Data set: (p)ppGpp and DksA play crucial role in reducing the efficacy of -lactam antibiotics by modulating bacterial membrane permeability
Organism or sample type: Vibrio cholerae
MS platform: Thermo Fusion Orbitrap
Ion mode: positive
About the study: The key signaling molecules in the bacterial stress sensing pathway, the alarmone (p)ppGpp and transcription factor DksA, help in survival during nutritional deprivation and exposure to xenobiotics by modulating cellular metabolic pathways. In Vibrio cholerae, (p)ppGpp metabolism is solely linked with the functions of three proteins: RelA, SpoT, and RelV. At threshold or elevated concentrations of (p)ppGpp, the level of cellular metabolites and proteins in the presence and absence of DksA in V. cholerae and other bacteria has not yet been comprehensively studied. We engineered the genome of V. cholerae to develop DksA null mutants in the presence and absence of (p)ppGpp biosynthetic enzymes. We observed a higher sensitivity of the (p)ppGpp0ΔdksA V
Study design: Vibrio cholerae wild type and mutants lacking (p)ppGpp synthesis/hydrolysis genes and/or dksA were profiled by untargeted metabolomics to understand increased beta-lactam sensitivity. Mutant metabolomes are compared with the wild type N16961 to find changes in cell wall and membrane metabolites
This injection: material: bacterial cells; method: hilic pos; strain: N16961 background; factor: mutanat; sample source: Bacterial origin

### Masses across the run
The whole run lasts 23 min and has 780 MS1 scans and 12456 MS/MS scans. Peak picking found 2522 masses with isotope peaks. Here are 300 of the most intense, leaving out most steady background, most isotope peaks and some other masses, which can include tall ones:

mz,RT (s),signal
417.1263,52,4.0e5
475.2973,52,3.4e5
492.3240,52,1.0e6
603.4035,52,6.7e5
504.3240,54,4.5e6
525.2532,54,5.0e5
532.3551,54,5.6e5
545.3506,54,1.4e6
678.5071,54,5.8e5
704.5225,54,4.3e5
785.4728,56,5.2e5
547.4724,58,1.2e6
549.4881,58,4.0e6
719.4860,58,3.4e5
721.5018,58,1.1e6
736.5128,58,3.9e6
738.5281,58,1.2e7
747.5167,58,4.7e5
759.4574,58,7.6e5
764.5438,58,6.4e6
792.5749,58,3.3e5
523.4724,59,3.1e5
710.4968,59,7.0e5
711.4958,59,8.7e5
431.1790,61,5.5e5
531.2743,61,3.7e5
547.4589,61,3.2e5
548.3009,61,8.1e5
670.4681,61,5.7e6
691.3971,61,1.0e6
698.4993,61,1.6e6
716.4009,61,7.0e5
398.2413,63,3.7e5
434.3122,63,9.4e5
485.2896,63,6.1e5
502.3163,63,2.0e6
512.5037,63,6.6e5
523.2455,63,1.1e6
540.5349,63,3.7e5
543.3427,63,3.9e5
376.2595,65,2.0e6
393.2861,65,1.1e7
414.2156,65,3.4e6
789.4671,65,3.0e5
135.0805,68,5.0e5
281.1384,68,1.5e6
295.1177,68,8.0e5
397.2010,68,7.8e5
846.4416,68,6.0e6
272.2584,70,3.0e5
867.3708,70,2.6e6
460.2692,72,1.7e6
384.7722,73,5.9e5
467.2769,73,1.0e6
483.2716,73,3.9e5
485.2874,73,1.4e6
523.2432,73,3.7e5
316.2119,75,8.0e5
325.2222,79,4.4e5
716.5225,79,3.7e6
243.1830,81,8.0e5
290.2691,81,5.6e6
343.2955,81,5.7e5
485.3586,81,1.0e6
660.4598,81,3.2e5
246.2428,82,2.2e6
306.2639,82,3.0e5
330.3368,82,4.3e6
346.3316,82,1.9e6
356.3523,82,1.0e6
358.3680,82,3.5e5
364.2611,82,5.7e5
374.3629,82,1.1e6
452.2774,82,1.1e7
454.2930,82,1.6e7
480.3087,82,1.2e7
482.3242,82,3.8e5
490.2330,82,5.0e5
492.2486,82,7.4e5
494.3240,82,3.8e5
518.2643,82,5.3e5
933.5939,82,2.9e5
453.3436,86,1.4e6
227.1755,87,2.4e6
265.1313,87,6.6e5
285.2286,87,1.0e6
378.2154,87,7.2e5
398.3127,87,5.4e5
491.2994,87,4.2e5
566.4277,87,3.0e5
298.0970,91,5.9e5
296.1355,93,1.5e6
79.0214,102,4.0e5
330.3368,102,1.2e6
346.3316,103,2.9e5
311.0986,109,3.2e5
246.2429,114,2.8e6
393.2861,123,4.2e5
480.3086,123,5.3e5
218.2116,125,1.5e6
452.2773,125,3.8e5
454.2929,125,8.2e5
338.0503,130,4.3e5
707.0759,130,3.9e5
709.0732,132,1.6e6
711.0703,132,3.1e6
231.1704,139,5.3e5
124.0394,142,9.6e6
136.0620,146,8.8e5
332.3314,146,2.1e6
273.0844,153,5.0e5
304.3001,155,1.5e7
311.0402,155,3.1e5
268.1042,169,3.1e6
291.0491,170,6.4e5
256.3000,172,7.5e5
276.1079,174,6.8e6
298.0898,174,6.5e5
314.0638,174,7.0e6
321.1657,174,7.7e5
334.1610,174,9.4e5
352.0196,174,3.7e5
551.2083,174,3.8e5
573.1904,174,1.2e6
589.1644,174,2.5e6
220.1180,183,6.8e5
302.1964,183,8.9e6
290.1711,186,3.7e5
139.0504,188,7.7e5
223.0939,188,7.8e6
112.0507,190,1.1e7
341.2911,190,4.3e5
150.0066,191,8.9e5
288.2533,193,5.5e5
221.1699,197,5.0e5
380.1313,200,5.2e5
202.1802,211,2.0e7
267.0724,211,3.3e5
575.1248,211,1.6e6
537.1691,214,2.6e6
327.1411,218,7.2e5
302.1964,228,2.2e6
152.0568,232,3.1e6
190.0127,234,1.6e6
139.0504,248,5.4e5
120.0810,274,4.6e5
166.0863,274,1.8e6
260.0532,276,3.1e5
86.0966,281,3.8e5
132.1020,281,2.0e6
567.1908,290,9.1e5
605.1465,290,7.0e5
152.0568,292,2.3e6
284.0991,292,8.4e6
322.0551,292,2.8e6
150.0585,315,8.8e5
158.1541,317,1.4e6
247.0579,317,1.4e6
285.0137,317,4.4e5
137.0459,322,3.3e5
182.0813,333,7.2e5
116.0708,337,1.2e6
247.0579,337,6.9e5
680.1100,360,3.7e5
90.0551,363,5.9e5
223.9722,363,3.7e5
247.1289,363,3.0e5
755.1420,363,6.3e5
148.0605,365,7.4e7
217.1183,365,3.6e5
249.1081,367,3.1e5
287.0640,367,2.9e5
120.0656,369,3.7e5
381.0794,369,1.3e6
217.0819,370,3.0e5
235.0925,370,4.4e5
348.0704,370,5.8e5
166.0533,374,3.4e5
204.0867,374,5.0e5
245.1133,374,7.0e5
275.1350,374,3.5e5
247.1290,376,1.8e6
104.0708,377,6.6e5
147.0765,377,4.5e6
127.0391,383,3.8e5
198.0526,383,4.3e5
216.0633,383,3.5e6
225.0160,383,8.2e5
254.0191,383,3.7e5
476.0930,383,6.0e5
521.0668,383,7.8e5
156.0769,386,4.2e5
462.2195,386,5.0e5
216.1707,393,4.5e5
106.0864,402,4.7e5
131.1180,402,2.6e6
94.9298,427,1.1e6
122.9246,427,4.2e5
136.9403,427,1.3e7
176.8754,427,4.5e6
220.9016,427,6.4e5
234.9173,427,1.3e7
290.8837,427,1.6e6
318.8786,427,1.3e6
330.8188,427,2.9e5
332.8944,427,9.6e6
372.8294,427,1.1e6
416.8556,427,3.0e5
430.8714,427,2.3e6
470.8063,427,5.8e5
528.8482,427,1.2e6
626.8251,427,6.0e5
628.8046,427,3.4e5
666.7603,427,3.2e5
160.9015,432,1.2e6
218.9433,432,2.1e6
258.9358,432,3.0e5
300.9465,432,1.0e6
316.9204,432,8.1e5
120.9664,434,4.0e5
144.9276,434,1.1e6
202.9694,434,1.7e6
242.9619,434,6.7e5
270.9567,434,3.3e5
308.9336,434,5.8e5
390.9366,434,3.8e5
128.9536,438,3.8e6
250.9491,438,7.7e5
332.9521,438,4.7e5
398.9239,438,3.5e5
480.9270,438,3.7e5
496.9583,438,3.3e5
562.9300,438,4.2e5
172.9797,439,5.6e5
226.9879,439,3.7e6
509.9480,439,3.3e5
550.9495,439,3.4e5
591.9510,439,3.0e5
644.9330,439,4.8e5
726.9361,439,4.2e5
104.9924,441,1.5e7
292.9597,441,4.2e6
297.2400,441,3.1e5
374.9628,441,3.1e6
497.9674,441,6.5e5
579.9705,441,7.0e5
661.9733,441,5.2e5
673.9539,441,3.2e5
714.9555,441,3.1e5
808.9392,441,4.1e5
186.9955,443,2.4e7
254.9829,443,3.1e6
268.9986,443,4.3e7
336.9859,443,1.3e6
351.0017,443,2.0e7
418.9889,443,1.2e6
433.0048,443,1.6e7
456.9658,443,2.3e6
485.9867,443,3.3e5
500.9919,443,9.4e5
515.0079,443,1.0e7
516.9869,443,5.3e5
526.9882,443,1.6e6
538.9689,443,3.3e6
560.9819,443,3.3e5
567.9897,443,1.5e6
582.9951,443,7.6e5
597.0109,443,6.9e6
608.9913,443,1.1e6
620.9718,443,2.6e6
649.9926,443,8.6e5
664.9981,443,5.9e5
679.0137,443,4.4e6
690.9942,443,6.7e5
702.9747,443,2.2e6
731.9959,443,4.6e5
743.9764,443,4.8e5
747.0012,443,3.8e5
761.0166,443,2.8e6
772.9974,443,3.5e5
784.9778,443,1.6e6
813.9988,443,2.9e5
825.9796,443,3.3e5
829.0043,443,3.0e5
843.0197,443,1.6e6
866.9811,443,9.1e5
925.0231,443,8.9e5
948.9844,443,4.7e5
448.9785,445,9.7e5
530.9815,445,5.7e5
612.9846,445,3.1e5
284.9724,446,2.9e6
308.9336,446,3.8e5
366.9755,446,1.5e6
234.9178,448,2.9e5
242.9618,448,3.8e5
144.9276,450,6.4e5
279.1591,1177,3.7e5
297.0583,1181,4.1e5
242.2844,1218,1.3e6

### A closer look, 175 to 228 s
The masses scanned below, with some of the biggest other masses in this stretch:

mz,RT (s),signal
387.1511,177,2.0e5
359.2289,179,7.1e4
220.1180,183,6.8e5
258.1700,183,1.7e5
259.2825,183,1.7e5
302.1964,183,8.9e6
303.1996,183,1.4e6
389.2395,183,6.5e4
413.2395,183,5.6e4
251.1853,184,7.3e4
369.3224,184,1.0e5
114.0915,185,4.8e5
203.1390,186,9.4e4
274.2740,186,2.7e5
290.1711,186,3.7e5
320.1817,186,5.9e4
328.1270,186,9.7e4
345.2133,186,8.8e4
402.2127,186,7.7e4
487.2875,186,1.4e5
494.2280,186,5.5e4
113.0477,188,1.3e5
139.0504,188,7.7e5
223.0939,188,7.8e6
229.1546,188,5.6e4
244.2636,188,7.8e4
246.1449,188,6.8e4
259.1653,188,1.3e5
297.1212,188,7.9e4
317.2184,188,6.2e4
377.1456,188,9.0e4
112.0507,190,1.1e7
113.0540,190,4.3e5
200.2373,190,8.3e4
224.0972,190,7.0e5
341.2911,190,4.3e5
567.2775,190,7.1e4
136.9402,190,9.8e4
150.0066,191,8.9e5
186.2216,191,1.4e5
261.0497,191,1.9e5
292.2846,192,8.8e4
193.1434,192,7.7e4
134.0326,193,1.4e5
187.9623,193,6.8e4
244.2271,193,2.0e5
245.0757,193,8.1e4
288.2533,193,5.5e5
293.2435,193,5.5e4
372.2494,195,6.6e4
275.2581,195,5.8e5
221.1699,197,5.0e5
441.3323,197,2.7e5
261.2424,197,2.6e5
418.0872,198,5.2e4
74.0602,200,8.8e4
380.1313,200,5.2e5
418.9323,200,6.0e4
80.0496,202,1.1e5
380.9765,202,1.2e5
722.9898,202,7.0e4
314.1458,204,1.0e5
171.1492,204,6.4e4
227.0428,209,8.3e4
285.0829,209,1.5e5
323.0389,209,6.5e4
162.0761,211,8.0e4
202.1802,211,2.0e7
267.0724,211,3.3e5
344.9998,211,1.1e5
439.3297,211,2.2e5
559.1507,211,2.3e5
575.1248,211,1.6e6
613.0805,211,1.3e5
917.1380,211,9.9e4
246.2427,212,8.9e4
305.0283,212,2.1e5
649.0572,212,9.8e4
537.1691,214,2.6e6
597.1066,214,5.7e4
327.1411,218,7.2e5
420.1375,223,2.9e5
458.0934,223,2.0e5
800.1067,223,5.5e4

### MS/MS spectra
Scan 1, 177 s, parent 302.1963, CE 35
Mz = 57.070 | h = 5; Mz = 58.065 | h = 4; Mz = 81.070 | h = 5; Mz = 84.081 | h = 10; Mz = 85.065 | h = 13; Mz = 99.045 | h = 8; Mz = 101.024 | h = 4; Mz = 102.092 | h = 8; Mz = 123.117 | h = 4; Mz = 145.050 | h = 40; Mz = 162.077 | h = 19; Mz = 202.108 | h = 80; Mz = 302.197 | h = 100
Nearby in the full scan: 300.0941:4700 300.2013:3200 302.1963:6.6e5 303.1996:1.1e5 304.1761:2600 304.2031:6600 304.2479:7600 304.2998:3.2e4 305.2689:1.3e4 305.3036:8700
Likely CC1(C)CC(O)CC(C)(C)N1CCOC(=O)CCC(=O)O (C15H27NO5, [M+H]+). (p = 0.72).
Chance of each structure for C15H27NO5 [M+H]+: CC1(C)CC(O)CC(C)(C)N1CCOC(=O)CCC(=O)O, p=72%; other, p=28%
Annotated peaks: 302.197 = C15H28NO5+ (precursor); 202.108 = C9H16NO4+; 162.077 = C6H12NO4+; 145.050 = C6H9O4+ (*CCOC(=O)CCC(=O)O); 123.117 = C9H15+; 102.092 = C5H12NO+; 101.024 = C4H5O3+ (*C(=O)CCC(=O)O); 99.045 = C5H7O2+; 85.065 = C5H9O+; 84.081 = C5H10N+ tetrahydropyridinium (piperidine type); 81.070 = C6H9+; 58.065 = C3H8N+; 57.070 = C4H9+

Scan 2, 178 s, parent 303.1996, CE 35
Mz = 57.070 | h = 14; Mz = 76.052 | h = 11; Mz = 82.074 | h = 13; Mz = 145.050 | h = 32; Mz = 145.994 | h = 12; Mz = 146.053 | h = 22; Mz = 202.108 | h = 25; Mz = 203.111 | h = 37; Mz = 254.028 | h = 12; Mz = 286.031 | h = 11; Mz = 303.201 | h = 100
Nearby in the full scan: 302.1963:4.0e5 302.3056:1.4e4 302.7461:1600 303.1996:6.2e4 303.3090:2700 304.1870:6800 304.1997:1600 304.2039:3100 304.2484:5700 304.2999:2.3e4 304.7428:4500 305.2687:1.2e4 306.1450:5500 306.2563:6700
Composition C15H28NO5+; not identified further. The selected precursor is its M+1 isotope peak.

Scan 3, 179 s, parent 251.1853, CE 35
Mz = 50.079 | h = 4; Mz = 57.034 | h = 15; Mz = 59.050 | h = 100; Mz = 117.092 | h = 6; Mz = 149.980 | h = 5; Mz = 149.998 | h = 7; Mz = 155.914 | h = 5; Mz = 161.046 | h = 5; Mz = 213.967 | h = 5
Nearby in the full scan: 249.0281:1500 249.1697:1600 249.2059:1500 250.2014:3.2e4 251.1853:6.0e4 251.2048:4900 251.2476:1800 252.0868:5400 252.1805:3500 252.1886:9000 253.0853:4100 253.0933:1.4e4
[M+H]+ of C12H26O5; best candidate, uncertain: Tetrapropylene glycol, CC(O)COC(C)COC(C)COC(C)CO. (p = 0.51). Likely class: Organooxygen compounds.
Chance of each structure for C12H26O5 [M+H]+: Tetrapropylene glycol, CC(O)COC(C)COC(C)COC(C)CO, p=51%; CC(O)COC(C)COCC(C)OCC(C)O, p=6%; 1-[2-[2-(2-hydroxypropoxy)propoxy]propoxy]propan-2-ol, CC(O)COCC(C)OCC(C)OCC(C)O, p=5%; CC(O)COCC(C)OC(C)COCC(C)O, p=5%; 3-[3-[3-(3-hydroxypropoxy)propoxy]propoxy]propan-1-ol, OCCCOCCCOCCCOCCCO, p=5%; other, p=28%
Annotated peaks: 117.092 = C6H13O2+; 59.050 = C3H7O+; 57.034 = C3H5O+

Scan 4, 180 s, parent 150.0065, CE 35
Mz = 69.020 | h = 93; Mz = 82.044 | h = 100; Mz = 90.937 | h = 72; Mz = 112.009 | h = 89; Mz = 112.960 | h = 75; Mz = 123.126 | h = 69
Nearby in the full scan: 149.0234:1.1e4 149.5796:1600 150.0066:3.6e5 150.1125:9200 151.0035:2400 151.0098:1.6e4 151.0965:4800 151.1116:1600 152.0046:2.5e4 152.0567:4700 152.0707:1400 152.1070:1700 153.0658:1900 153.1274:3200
Composition C4H5KN3O+; not identified further. Another ion of the same compound would help confirm this. Some main peaks are unassigned, so the spectrum may be mixed.

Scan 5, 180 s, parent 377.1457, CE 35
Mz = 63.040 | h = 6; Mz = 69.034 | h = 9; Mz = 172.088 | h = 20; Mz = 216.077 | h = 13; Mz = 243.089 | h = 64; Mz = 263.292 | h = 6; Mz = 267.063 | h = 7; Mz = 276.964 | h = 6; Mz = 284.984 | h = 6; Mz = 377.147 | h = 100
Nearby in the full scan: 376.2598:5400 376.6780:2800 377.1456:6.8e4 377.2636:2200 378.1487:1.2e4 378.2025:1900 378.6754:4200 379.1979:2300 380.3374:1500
Likely Riboflavin, Cc1cc2nc3c(=O)[nH]c(=O)nc-3n(CC(O)C(O)C(O)CO)c2cc1C (C17H20N4O6, [M+H]+). (p = 0.75). Likely class: Pteridines and derivatives.
Chance of each structure for C17H20N4O6 [M+H]+: Riboflavin, Cc1cc2nc3c(=O)[nH]c(=O)nc-3n(CC(O)C(O)C(O)CO)c2cc1C, p=75%; Cc1cc2nc3[nH]c(=O)n(CC(O)C(O)C(O)CO)c(=O)c3nc2cc1C, p=6%; Cc1cc2nc(-c3nnco3)c(=O)n(CC(O)C(O)C(O)CO)c2cc1C, p=4%; Cc1cccc2c1nc1c(=O)n(C)c(=O)nc-1n2CC(O)C(O)C(O)CO, p=4%; other, p=11%
Annotated peaks: 377.147 = C17H21N4O6+ (precursor); 267.063 = C11H11N2O6+; 243.089 = C12H11N4O2+ (*n1c2nc(=O)[nH]c(=O)c-2nc2cc(C)c(C)cc21); 216.077 = C11H10N3O2+; 172.088 = C10H10N3+; 69.034 = C4H5O+

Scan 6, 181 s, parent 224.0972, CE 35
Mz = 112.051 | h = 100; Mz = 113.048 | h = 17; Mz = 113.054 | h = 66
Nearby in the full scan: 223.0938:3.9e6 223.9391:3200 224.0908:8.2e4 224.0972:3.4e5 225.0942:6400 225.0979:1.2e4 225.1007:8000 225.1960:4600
Composition C8H11N6O2+; not identified further. The selected precursor is its M+1 isotope peak. (p = 0.98)

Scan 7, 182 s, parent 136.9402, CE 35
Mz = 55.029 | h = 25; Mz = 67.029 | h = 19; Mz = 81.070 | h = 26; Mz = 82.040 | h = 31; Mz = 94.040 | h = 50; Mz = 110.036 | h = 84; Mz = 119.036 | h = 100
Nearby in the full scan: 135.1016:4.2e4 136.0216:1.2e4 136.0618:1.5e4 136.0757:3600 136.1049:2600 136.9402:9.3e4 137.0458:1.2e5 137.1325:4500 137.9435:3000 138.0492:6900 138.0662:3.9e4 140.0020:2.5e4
Not annotated. The spectrum may be mixed.

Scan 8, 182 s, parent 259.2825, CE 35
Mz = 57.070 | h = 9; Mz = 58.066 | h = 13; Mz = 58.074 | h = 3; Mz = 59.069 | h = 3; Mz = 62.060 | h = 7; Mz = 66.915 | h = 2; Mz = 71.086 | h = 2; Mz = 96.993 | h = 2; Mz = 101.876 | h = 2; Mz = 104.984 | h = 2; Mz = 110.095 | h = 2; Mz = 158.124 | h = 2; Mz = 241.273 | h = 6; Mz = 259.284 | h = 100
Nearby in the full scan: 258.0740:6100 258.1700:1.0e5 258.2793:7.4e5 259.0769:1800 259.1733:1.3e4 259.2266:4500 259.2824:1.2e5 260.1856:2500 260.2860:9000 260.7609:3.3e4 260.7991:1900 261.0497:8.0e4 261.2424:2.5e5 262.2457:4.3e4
Composition C16H36NO+; not identified further. The selected precursor is its M+1 isotope peak. (p = 0.94)

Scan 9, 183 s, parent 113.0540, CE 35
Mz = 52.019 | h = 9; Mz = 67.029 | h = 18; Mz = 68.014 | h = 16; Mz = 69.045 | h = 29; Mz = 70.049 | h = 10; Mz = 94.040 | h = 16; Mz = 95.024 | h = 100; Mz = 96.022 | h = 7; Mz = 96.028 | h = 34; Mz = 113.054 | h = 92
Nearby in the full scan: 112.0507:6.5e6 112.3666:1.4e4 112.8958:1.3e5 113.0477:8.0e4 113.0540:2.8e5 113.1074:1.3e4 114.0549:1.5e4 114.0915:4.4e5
Likely Cytosine, N=c1ccnc(O)[nH]1 (C4H5N3O, [M+H]+). (p = 0.85) Likely class: Diazines. The selected precursor is its M+1 isotope peak.

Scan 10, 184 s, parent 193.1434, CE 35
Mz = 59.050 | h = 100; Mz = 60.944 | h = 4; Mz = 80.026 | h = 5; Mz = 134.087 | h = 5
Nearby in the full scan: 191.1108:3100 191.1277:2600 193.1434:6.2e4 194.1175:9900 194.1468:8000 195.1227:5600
Best ion formula, uncertain: C9H21O4+. (p = 0.89).
Annotated peaks: 59.050 = C3H7O+

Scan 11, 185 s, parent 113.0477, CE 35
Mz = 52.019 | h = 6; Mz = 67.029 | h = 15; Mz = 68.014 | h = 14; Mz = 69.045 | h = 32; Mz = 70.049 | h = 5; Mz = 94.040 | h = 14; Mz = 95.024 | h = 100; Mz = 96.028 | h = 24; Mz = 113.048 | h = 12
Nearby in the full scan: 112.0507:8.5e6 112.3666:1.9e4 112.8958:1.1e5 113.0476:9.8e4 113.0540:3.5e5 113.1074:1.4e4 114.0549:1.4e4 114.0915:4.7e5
Unassigned. The spectrum may be mixed.

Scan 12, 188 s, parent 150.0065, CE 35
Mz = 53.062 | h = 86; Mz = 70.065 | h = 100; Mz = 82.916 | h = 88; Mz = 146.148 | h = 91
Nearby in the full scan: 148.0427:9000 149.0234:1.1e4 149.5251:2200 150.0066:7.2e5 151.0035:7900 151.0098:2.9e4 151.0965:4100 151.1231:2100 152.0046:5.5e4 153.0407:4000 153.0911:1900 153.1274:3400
Composition C4H5KN3O+; not identified further. Another ion of the same compound would help confirm this. Some main peaks are unassigned, so the spectrum may be mixed.

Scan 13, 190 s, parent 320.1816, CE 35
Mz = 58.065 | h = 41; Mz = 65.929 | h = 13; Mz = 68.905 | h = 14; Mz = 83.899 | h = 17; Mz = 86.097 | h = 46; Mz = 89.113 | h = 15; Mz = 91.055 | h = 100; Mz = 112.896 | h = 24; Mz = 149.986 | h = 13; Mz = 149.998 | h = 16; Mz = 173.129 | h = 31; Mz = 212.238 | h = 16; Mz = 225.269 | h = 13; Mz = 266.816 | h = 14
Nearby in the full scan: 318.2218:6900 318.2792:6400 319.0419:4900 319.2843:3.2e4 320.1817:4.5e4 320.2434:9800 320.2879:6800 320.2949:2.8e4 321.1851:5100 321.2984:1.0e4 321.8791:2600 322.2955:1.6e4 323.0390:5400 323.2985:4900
Ranked ion formulas (unconfirmed): C13H26N3O6+, score 0.24.

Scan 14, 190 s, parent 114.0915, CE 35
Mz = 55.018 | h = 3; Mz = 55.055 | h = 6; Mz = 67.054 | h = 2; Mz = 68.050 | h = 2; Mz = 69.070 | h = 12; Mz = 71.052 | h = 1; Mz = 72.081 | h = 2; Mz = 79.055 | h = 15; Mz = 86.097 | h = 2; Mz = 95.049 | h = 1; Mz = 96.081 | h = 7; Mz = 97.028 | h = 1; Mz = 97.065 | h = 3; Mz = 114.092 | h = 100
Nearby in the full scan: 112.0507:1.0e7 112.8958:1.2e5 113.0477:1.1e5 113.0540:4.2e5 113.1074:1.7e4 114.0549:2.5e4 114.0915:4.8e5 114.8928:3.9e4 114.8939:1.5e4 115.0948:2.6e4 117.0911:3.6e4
Composition C6H12NO+; not identified further. (p = 1.00).
Annotated peaks: 114.092 = C6H12NO+ (precursor); 97.065 = C6H9O+; 96.081 = C6H10N+; 86.097 = C5H12N+; 79.055 = C6H7+; 72.081 = C4H10N+; 69.070 = C5H9+; 68.050 = C4H6N+; 67.054 = C5H7+; 55.055 = C4H7+; 55.018 = C3H3O+

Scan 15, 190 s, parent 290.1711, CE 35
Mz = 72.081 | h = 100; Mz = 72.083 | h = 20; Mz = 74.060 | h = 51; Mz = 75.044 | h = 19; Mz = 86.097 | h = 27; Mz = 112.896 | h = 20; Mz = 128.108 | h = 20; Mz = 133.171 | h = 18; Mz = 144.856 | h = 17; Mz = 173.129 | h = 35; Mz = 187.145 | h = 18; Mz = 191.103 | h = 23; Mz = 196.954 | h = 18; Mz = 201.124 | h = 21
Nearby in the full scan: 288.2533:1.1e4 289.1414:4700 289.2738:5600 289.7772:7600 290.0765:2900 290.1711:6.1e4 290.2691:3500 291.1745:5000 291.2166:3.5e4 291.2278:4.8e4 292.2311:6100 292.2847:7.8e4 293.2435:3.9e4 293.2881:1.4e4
C12H24N3O5+; most likely C12H23N3O5 as [M+H]+. No structure assigned. (p = 0.96).
Annotated peaks: 201.124 = C9H17N2O3+; 191.103 = C7H15N2O4+; 187.145 = C9H19N2O2+; 173.129 = C8H17N2O2+; 128.108 = C7H14NO+; 86.097 = C5H12N+; 75.044 = C3H7O2+; 74.060 = C3H8NO+; 72.081 = C4H10N+

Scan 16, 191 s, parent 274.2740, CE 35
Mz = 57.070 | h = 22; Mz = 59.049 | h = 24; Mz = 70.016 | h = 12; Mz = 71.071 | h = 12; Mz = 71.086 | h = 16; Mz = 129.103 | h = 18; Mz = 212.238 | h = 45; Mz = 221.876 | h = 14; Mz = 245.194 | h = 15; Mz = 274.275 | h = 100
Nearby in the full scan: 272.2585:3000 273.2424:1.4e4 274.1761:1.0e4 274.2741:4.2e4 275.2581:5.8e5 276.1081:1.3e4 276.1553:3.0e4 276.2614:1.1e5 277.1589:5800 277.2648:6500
Composition C16H36NO2+; not identified further. (p = 0.99).
Annotated peaks: 274.275 = C16H36NO2+ (precursor); 212.238 = C14H30N+; 71.086 = C5H11+; 59.049 = C3H7O+; 57.070 = C4H9+

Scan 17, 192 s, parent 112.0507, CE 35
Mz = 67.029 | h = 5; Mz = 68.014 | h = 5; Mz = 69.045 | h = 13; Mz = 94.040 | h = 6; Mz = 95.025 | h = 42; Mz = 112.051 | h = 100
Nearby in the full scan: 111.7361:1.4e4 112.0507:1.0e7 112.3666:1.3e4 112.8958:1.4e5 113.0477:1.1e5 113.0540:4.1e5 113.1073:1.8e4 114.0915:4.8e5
Elutes with scan 4, and the two masses fit one molecule, C4H5N3O, as [M+K]+ there and [M+H]+ here. [M+H]+ of Cytosine (C4H5N3O); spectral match. N=c1ccnc(O)[nH]1. (Diazines).
Annotated peaks: 112.051 = C4H6N3O+ (precursor); 95.025 = C4H3N2O+; 94.040 = C4H4N3+; 69.045 = C3H5N2+; 68.014 = C3H2NO+; 67.029 = C3H3N2+

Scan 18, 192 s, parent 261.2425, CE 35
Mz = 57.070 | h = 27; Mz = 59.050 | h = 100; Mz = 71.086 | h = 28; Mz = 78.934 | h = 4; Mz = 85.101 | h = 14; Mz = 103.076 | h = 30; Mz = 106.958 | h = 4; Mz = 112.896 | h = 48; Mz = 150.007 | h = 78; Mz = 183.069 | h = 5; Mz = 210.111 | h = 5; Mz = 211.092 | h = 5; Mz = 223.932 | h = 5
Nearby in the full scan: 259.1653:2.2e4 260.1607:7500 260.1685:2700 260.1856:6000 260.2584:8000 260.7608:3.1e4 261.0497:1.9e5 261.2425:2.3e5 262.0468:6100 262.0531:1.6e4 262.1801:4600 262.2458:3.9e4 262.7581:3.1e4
C15H33O3+; most likely C15H32O3 as [M+H]+. No structure assigned. (p = 0.93). Likely class: Organooxygen compounds.
Chance of each structure for C15H32O3 [M+H]+: 1-[2-(2-methoxyethoxy)ethoxy]decane, CCCCCCCCCCOCCOCCOC, p=45%; other, p=55%
Annotated peaks: 103.076 = C5H11O2+; 85.101 = C6H13+; 71.086 = C5H11+; 59.050 = C3H7O+; 57.070 = C4H9+

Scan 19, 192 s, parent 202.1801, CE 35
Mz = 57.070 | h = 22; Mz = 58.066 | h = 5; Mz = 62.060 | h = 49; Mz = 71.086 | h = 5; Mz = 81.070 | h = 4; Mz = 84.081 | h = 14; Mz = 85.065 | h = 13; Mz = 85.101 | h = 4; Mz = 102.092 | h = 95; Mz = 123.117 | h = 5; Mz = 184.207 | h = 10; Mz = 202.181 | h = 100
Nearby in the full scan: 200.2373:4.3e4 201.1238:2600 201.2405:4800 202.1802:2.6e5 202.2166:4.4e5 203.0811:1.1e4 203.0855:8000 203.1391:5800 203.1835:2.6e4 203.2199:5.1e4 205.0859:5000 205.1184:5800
[M+H]+ of 4-Hydroxy-1-(2-hydroxyethyl)-2,2,6,6-tetramethylpiperidine (C11H23NO2); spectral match. CC1(C)CC(O)CC(C)(C)N1CCO Stereochemistry is not determined.
Annotated peaks: 202.181 = C11H24NO2+ (precursor); 123.117 = C9H15+; 102.092 = C5H12NO+; 85.065 = C5H9O+; 84.081 = C5H10N+ tetrahydropyridinium (piperidine type); 81.070 = C6H9+; 62.060 = C2H8NO+; 58.066 = C3H8N+; 57.070 = C4H9+

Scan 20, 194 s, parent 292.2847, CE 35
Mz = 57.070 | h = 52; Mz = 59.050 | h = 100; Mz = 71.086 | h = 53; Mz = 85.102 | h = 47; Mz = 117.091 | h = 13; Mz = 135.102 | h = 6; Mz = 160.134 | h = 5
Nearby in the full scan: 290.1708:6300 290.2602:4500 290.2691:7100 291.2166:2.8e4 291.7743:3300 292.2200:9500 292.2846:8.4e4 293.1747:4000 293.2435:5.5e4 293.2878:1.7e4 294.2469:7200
C16H38NO3+; most likely C16H34O3 as [M+NH4]+. No structure assigned. (p = 0.95).
Annotated peaks: 160.134 = C8H18NO2+; 135.102 = C6H15O3+; 117.091 = C6H13O2+; 85.102 = C6H13+; 71.086 = C5H11+; 59.050 = C3H7O+; 57.070 = C4H9+

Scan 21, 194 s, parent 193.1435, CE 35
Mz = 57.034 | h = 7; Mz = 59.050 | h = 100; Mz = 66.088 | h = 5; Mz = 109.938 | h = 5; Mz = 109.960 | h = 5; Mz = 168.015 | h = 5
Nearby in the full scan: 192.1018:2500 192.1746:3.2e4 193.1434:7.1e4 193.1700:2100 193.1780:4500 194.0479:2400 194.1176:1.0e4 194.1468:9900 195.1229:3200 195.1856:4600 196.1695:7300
Composition C9H21O4+; not identified further. (p = 0.94).
Chance of each structure for C9H20O4 [M+H]+: 2-[2-(2-hydroxypropoxy)propoxy]propan-1-ol, CC(O)COC(C)COC(C)CO, p=23%; CC(CO)OCCCOCCCO (in silico), p=4%; 2-[2-(1-hydroxypropan-2-yloxy)propoxy]propan-1-ol, CC(CO)OCC(C)OC(C)CO, p=3%; CCOCCC(OCC)OCCO (in silico), p=3%; other, p=67%
Annotated peaks: 59.050 = C3H7O+; 57.034 = C3H5O+

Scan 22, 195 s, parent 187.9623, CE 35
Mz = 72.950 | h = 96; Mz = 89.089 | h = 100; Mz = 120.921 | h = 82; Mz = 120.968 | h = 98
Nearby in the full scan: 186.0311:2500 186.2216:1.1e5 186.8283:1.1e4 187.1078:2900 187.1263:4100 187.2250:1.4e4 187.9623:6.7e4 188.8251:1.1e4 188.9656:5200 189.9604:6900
Likely inorganic or metal-containing ion. (p = 0.65)

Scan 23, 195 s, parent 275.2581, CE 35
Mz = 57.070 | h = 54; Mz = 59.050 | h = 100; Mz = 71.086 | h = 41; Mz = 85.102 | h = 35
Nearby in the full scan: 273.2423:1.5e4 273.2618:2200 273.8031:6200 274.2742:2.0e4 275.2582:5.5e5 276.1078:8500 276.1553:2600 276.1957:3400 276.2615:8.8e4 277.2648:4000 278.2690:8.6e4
C16H35O3+; most likely C16H34O3 as [M+H]+. No structure assigned. (p = 0.99).
Chance of each structure for C16H34O3 [M+H]+: 1-(1-decoxypropan-2-yloxy)propan-2-ol, CCCCCCCCCCOCC(C)OCC(C)O, p=11%; CC(C)CCCC(C)CCOCC(C)OCC(C)O (in silico), p=8%; other, p=81%
Annotated peaks: 85.102 = C6H13+; 71.086 = C5H11+; 59.050 = C3H7O+; 57.070 = C4H9+

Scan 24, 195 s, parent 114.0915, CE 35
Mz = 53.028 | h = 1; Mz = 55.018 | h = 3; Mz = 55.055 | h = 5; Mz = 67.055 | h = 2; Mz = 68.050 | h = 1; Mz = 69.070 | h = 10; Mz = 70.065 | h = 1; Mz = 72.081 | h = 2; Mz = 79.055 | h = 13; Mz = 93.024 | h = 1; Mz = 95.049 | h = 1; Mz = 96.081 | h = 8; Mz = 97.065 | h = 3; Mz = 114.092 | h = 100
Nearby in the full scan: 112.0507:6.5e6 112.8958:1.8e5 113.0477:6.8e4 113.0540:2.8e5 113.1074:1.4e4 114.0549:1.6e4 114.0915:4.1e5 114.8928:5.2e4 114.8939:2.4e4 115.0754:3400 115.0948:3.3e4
Composition C6H12NO+; not identified further. (p = 1.00).
Annotated peaks: 114.092 = C6H12NO+ (precursor); 97.065 = C6H9O+; 96.081 = C6H10N+; 79.055 = C6H7+; 72.081 = C4H10N+; 70.065 = C4H8N+; 69.070 = C5H9+; 68.050 = C4H6N+; 67.055 = C5H7+; 55.055 = C4H7+; 55.018 = C3H3O+

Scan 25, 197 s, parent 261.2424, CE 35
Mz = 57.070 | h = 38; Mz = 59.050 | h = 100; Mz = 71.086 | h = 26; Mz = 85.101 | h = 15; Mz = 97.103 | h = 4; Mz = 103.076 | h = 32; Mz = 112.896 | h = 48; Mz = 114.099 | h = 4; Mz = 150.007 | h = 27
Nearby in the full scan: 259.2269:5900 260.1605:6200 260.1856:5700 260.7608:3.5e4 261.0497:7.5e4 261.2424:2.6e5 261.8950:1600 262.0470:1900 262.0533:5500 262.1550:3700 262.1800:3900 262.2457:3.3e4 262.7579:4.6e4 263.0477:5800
C15H33O3+; most likely C15H32O3 as [M+H]+. No structure assigned. (p = 0.96). Likely class: Organooxygen compounds.
Chance of each structure for C15H32O3 [M+H]+: 1-[2-(2-methoxyethoxy)ethoxy]decane, CCCCCCCCCCOCCOCCOC, p=45%; other, p=55%
Annotated peaks: 103.076 = C5H11O2+; 85.101 = C6H13+; 71.086 = C5H11+; 59.050 = C3H7O+; 57.070 = C4H9+

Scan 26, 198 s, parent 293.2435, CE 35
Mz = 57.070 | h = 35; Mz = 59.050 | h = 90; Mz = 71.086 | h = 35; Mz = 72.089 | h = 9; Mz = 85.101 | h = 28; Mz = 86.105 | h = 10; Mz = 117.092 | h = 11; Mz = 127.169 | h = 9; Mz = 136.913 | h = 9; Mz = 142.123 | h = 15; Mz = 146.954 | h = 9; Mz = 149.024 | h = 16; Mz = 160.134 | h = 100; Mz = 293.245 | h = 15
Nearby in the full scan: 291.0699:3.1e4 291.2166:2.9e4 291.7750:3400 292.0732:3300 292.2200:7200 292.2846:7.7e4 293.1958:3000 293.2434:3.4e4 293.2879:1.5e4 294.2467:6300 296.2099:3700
[M+H]+ of C14H32N2O4; best candidate, uncertain: Edetol, CC(O)CN(CCN(CC(C)O)CC(C)O)CC(C)O. (p = 0.68). Likely class: Organonitrogen compounds.
Chance of each structure for C14H32N2O4 [M+H]+: Edetol, CC(O)CN(CCN(CC(C)O)CC(C)O)CC(C)O, p=68%; CCC(O)N(CCN(C(O)CC)C(O)CC)C(O)CC, p=6%; CC(O)CN(CC(C)O)C(C)N(CC(C)O)CC(C)O, p=4%; other, p=22%
Annotated peaks: 293.245 = C14H33N2O4+ (precursor); 160.134 = C8H18NO2+; 142.123 = C8H16NO+; 117.092 = C6H13O2+; 85.101 = C6H13+; 71.086 = C5H11+; 59.050 = C3H7O+; 57.070 = C4H9+

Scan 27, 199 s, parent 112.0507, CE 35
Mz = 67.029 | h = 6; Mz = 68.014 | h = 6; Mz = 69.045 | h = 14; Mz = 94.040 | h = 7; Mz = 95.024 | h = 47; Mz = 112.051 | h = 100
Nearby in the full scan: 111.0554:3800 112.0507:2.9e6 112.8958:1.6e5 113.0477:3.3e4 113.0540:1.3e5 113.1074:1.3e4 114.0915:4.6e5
This mass peaks at the same time as that of scan 4, and together they fit one molecule, C4H5N3O, as [M+K]+ there and [M+H]+ here. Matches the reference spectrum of Cytosine. Formula C4H5N3O, ion [M+H]+, structure N=c1ccnc(O)[nH]1. Isomers are not excluded. Compound class: Diazines.
Annotated peaks: 112.051 = C4H6N3O+ (precursor); 95.024 = C4H3N2O+; 94.040 = C4H4N3+; 69.045 = C3H5N2+; 68.014 = C3H2NO+; 67.029 = C3H3N2+

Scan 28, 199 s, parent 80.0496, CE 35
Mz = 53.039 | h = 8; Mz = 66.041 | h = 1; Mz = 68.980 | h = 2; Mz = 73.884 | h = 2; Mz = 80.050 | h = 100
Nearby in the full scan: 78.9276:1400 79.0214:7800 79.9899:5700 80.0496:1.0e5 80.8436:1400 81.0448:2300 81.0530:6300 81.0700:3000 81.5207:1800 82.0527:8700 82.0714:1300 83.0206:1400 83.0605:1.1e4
Composition C5H6N+; not identified further. May be an in-source fragment. (p = 1.00).
Annotated peaks: 80.050 = C5H6N+ (precursor); 53.039 = C4H5+

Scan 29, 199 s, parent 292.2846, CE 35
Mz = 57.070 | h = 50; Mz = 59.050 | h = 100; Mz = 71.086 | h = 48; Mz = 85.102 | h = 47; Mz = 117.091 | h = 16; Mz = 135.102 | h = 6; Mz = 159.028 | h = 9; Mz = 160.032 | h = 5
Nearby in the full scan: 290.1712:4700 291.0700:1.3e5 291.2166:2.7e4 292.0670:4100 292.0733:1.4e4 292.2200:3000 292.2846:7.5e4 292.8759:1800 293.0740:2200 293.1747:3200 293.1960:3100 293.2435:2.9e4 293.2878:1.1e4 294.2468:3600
C16H38NO3+; most likely C16H34O3 as [M+NH4]+. No structure assigned. (p = 0.95).
Annotated peaks: 135.102 = C6H15O3+; 117.091 = C6H13O2+; 85.102 = C6H13+; 71.086 = C5H11+; 59.050 = C3H7O+; 57.070 = C4H9+

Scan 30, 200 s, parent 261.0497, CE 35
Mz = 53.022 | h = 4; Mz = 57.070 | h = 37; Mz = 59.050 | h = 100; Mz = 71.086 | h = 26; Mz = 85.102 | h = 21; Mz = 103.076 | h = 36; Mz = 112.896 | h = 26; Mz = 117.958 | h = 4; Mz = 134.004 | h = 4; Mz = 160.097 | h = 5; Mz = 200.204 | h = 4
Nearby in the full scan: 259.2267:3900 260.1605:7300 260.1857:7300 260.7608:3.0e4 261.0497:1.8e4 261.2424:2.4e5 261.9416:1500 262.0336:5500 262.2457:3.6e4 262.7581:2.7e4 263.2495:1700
Elutes with scan 17, and the two masses fit one molecule, C4H5N3O, as [M+H]+ there and [2M+K]+ here. That would make the ion C8H10KN6O2+.
Annotated peaks: 59.050 = C3H7O+; 57.070 = C4H9+

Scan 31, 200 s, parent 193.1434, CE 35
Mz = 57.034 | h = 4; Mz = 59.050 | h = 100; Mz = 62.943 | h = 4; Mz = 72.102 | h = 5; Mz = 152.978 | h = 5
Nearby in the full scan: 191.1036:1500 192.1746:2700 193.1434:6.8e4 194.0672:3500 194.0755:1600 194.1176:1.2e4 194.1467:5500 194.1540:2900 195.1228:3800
Composition C9H21O4+; not identified further. (p = 0.98).
Chance of each structure for C9H20O4 [M+H]+: 2-[2-(2-hydroxypropoxy)propoxy]propan-1-ol, CC(O)COC(C)COC(C)CO, p=28%; 3-[3-(3-hydroxypropoxy)propoxy]propan-1-ol, OCCCOCCCOCCCO, p=11%; CC(CO)OCCCOCCCO (in silico), p=4%; other, p=57%
Annotated peaks: 59.050 = C3H7O+; 57.034 = C3H5O+

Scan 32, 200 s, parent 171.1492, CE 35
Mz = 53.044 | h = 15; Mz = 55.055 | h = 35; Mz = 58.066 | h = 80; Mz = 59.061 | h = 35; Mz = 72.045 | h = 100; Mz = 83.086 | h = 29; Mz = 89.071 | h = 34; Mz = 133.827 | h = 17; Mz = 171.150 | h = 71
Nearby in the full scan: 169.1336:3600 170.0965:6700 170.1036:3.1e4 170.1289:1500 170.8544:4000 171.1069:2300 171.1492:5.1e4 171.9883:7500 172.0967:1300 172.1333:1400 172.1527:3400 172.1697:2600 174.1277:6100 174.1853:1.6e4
C9H19N2O+; most likely C9H18N2O as [M+H]+. No structure assigned. (p = 0.86).
Annotated peaks: 171.150 = C9H19N2O+ (precursor); 89.071 = C3H9N2O+; 83.086 = C6H11+; 72.045 = C3H6NO+; 59.061 = C2H7N2+; 58.066 = C3H8N+; 55.055 = C4H7+

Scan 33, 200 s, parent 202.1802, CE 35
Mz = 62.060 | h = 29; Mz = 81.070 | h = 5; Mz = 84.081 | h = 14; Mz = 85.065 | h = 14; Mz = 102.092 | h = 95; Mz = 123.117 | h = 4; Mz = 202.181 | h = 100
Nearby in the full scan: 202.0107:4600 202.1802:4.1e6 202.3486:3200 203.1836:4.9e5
[M+H]+ of 4-Hydroxy-1-(2-hydroxyethyl)-2,2,6,6-tetramethylpiperidine (C11H23NO2); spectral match. CC1(C)CC(O)CC(C)(C)N1CCO No standard was run, so an isomer is possible.
Annotated peaks: 202.181 = C11H24NO2+ (precursor); 123.117 = C9H15+; 102.092 = C5H12NO+; 85.065 = C5H9O+; 84.081 = C5H10N+ tetrahydropyridinium (piperidine type); 81.070 = C6H9+; 62.060 = C2H8NO+

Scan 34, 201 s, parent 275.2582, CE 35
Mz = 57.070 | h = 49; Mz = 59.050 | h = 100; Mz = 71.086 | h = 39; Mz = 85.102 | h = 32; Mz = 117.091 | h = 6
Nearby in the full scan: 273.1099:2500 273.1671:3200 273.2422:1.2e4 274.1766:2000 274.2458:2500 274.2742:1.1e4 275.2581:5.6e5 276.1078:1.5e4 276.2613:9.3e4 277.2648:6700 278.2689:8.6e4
C16H35O3+; most likely C16H34O3 as [M+H]+. No structure assigned. (p = 0.99).
Chance of each structure for C16H34O3 [M+H]+: 1-(1-decoxypropan-2-yloxy)propan-2-ol, CCCCCCCCCCOCC(C)OCC(C)O, p=11%; CC(C)CCCC(C)CCOCC(C)OCC(C)O (in silico), p=8%; other, p=81%
Annotated peaks: 117.091 = C6H13O2+; 85.102 = C6H13+; 71.086 = C5H11+; 59.050 = C3H7O+; 57.070 = C4H9+

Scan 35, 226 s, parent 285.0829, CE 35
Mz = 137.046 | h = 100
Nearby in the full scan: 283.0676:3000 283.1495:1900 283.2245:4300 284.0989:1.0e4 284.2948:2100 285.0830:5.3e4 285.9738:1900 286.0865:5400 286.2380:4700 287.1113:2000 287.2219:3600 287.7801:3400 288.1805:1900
Composition C10H13N4O6+; not identified further. (p = 0.95).
Annotated peaks: 137.046 = C5H5N4O+

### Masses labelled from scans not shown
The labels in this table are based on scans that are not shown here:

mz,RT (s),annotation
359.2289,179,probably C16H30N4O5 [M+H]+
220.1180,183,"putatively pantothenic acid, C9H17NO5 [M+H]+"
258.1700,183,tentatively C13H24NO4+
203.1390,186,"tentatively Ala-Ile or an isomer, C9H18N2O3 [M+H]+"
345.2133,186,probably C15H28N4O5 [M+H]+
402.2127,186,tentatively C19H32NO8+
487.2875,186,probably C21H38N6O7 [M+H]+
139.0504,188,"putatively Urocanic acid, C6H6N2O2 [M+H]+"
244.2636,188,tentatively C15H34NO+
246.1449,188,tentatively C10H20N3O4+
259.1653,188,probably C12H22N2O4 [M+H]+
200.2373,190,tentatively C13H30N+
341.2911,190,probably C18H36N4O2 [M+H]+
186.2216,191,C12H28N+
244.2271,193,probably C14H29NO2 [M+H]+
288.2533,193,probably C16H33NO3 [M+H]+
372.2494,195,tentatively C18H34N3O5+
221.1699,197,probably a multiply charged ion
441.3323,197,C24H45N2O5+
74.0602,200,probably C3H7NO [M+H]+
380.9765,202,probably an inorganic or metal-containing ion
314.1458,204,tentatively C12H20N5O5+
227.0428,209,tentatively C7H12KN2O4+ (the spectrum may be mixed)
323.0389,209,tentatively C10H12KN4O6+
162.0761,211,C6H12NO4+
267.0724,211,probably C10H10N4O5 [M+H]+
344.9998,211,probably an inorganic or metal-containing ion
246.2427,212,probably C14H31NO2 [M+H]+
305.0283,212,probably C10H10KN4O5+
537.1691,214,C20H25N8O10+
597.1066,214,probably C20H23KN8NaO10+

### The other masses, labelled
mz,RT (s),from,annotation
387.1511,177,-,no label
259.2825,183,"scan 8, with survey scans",probably an isotope peak of 258.2793
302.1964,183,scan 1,"likely CC1(C)CC(O)CC(C)(C)N1CCOC(=O)CCC(=O)O, C15H27NO5 [M+H]+, usually a lab contaminant"
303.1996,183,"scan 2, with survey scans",probably an isotope peak of 302.1964
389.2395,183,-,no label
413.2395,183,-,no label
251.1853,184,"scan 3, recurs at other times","tentatively Tetrapropylene glycol, C12H26O5 [M+H]+, usually a lab contaminant (perhaps background, or a peak's tail)"
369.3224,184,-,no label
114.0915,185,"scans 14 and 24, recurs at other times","C6H12NO+ (perhaps background, or a peak's tail)"
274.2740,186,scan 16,C16H36NO2+
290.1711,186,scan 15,probably C12H23N3O5 [M+H]+
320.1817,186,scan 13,no label
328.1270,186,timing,probably [M+K]+ of the molecule that gives 290.1711 (C12H23N3O5)
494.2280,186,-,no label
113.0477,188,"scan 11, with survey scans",probably an isotope peak of 112.0507
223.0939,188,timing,probably [2M+H]+ of the molecule that gives 112.0507 (putatively Cytosine)
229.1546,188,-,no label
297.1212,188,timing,probably [M+K]+ of the molecule that gives 259.1653 (C12H22N2O4)
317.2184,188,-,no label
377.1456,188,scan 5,"likely Riboflavin, C17H20N4O6 [M+H]+"
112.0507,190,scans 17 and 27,"putatively Cytosine, C4H5N3O [M+H]+"
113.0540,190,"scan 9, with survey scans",probably an isotope peak of 112.0507
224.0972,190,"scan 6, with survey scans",probably an isotope peak of 223.0939
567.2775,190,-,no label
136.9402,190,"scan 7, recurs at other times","no label (perhaps background, or a peak's tail)"
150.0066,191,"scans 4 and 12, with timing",probably [M+K]+ of the molecule that gives 112.0507 (putatively Cytosine)
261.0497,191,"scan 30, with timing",probably [2M+K]+ of the molecule that gives 112.0507 (putatively Cytosine)
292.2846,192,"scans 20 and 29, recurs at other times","probably C16H34O3 [M+NH4]+ (perhaps background, or a peak's tail)"
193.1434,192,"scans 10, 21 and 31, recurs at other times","tentatively C9H21O4+ (perhaps background, or a peak's tail)"
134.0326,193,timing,probably [M+Na]+ of the molecule that gives 112.0507 (putatively Cytosine)
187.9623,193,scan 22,probably an inorganic or metal-containing ion
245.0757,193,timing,probably [2M+Na]+ of the molecule that gives 112.0507 (putatively Cytosine)
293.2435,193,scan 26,"tentatively Edetol, C14H32N2O4 [M+H]+, usually a lab contaminant"
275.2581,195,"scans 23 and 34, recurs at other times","probably C16H34O3 [M+H]+ (perhaps background, or a peak's tail)"
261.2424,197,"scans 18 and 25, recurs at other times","probably C15H32O3 [M+H]+ (perhaps background, or a peak's tail)"
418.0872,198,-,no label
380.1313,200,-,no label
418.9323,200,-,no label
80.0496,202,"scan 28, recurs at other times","C5H6N+ (perhaps background, or a peak's tail)"
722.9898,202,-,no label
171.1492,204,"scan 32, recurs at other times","probably C9H18N2O [M+H]+ (perhaps background, or a peak's tail)"
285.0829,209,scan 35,C10H13N4O6+
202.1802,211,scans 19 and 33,"putatively 4-Hydroxy-1-(2-hydroxyethyl)-2,2,6,6-tetramethylpiperidine, C11H23NO2 [M+H]+, usually a lab contaminant"
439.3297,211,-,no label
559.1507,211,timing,probably [M+Na]+ of the molecule that gives 537.1691 (C20H24N8O10)
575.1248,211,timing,probably [M+K]+ of the molecule that gives 537.1691 (C20H24N8O10)
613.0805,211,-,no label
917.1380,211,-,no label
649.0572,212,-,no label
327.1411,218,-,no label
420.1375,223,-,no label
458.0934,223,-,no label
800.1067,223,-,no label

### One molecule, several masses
- At 186 s, 2 masses probably come from one molecule, C12H23N3O5: 290.1711 [M+H]+ and 328.1270 [M+K]+.
- At 188 s, 2 masses probably come from one molecule, C12H22N2O4: 259.1653 [M+H]+ and 297.1212 [M+K]+.
- At 190 s, 6 masses probably come from one molecule, putatively Cytosine (C4H5N3O): 112.0507 [M+H]+, 134.0326 [M+Na]+, 150.0066 [M+K]+, 223.0939 [2M+H]+, 245.0757 [2M+Na]+ and 261.0497 [2M+K]+.
- At 214 s, 3 masses probably come from one molecule, C20H24N8O10: 537.1691 [M+H]+, 559.1507 [M+Na]+ and 575.1248 [M+K]+.